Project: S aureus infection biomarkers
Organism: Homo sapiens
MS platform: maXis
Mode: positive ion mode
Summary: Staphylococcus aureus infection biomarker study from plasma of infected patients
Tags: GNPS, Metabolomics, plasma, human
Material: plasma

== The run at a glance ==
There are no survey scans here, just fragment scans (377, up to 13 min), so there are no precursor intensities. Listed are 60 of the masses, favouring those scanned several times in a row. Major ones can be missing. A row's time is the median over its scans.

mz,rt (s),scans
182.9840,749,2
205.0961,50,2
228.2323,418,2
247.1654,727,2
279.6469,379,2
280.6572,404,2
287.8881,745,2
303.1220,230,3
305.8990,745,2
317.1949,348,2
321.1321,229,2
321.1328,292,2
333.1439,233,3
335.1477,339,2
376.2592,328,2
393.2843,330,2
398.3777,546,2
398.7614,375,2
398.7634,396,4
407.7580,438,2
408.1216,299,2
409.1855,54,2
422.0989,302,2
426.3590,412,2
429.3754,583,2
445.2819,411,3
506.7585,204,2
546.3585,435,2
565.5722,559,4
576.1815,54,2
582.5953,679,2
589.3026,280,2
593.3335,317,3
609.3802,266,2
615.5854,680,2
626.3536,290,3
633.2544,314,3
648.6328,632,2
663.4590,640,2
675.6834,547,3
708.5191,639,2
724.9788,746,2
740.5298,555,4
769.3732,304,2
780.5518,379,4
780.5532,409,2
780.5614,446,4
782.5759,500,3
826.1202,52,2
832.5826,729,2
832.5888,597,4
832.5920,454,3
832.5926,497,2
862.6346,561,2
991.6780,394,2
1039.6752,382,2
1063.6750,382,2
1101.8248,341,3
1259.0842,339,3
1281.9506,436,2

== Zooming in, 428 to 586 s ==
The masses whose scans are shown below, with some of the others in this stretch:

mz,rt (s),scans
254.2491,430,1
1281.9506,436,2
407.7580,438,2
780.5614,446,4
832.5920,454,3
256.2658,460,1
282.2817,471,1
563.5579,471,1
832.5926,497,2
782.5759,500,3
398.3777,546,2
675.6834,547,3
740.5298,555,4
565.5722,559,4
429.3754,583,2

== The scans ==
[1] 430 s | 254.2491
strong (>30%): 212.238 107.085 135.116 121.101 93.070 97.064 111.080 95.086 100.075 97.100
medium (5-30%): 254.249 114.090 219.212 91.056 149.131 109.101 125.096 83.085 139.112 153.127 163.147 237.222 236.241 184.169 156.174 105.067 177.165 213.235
Ion formula C16H32NO+; adduct and structure open. Estimated probability 0.96.

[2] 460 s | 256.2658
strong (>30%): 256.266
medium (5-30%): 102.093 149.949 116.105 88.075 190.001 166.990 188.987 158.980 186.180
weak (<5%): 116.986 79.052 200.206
Ion formula C16H34NO+; adduct and structure open. A better scan would help confirm this.

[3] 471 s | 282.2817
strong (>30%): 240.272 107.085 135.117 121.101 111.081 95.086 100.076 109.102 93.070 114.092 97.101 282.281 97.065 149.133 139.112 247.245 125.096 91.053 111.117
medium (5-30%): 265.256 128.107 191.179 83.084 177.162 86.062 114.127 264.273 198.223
Ion formula C18H36NO+; adduct and structure open. Estimated probability 0.99.

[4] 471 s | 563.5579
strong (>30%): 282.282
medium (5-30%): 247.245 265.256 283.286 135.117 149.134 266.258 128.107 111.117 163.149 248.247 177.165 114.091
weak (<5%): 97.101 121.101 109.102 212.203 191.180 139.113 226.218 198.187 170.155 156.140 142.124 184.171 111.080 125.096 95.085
Ion formula C36H71N2O2+; adduct and structure open. Some main peaks are unassigned, so the spectrum may be mixed.

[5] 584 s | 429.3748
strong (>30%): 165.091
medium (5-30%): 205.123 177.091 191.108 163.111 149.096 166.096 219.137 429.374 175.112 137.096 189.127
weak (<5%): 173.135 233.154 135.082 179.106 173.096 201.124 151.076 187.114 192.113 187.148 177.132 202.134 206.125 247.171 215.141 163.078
Ion formula probably C29H49O2+. A better scan would help confirm this. Estimated probability 0.86.

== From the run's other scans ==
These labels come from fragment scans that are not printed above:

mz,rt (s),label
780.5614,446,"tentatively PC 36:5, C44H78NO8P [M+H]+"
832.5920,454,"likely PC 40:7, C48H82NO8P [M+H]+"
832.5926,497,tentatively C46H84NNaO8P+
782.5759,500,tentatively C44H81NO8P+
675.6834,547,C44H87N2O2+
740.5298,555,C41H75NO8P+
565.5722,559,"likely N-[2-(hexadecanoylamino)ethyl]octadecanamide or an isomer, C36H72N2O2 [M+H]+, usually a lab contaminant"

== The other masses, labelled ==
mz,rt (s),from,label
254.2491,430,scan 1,C16H32NO+
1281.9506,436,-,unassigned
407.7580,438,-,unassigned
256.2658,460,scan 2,probably C16H34NO+
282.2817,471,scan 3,C18H36NO+
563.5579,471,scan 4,probably C36H71N2O2+ (the spectrum may be mixed)
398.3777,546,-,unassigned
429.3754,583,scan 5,tentatively C29H49O2+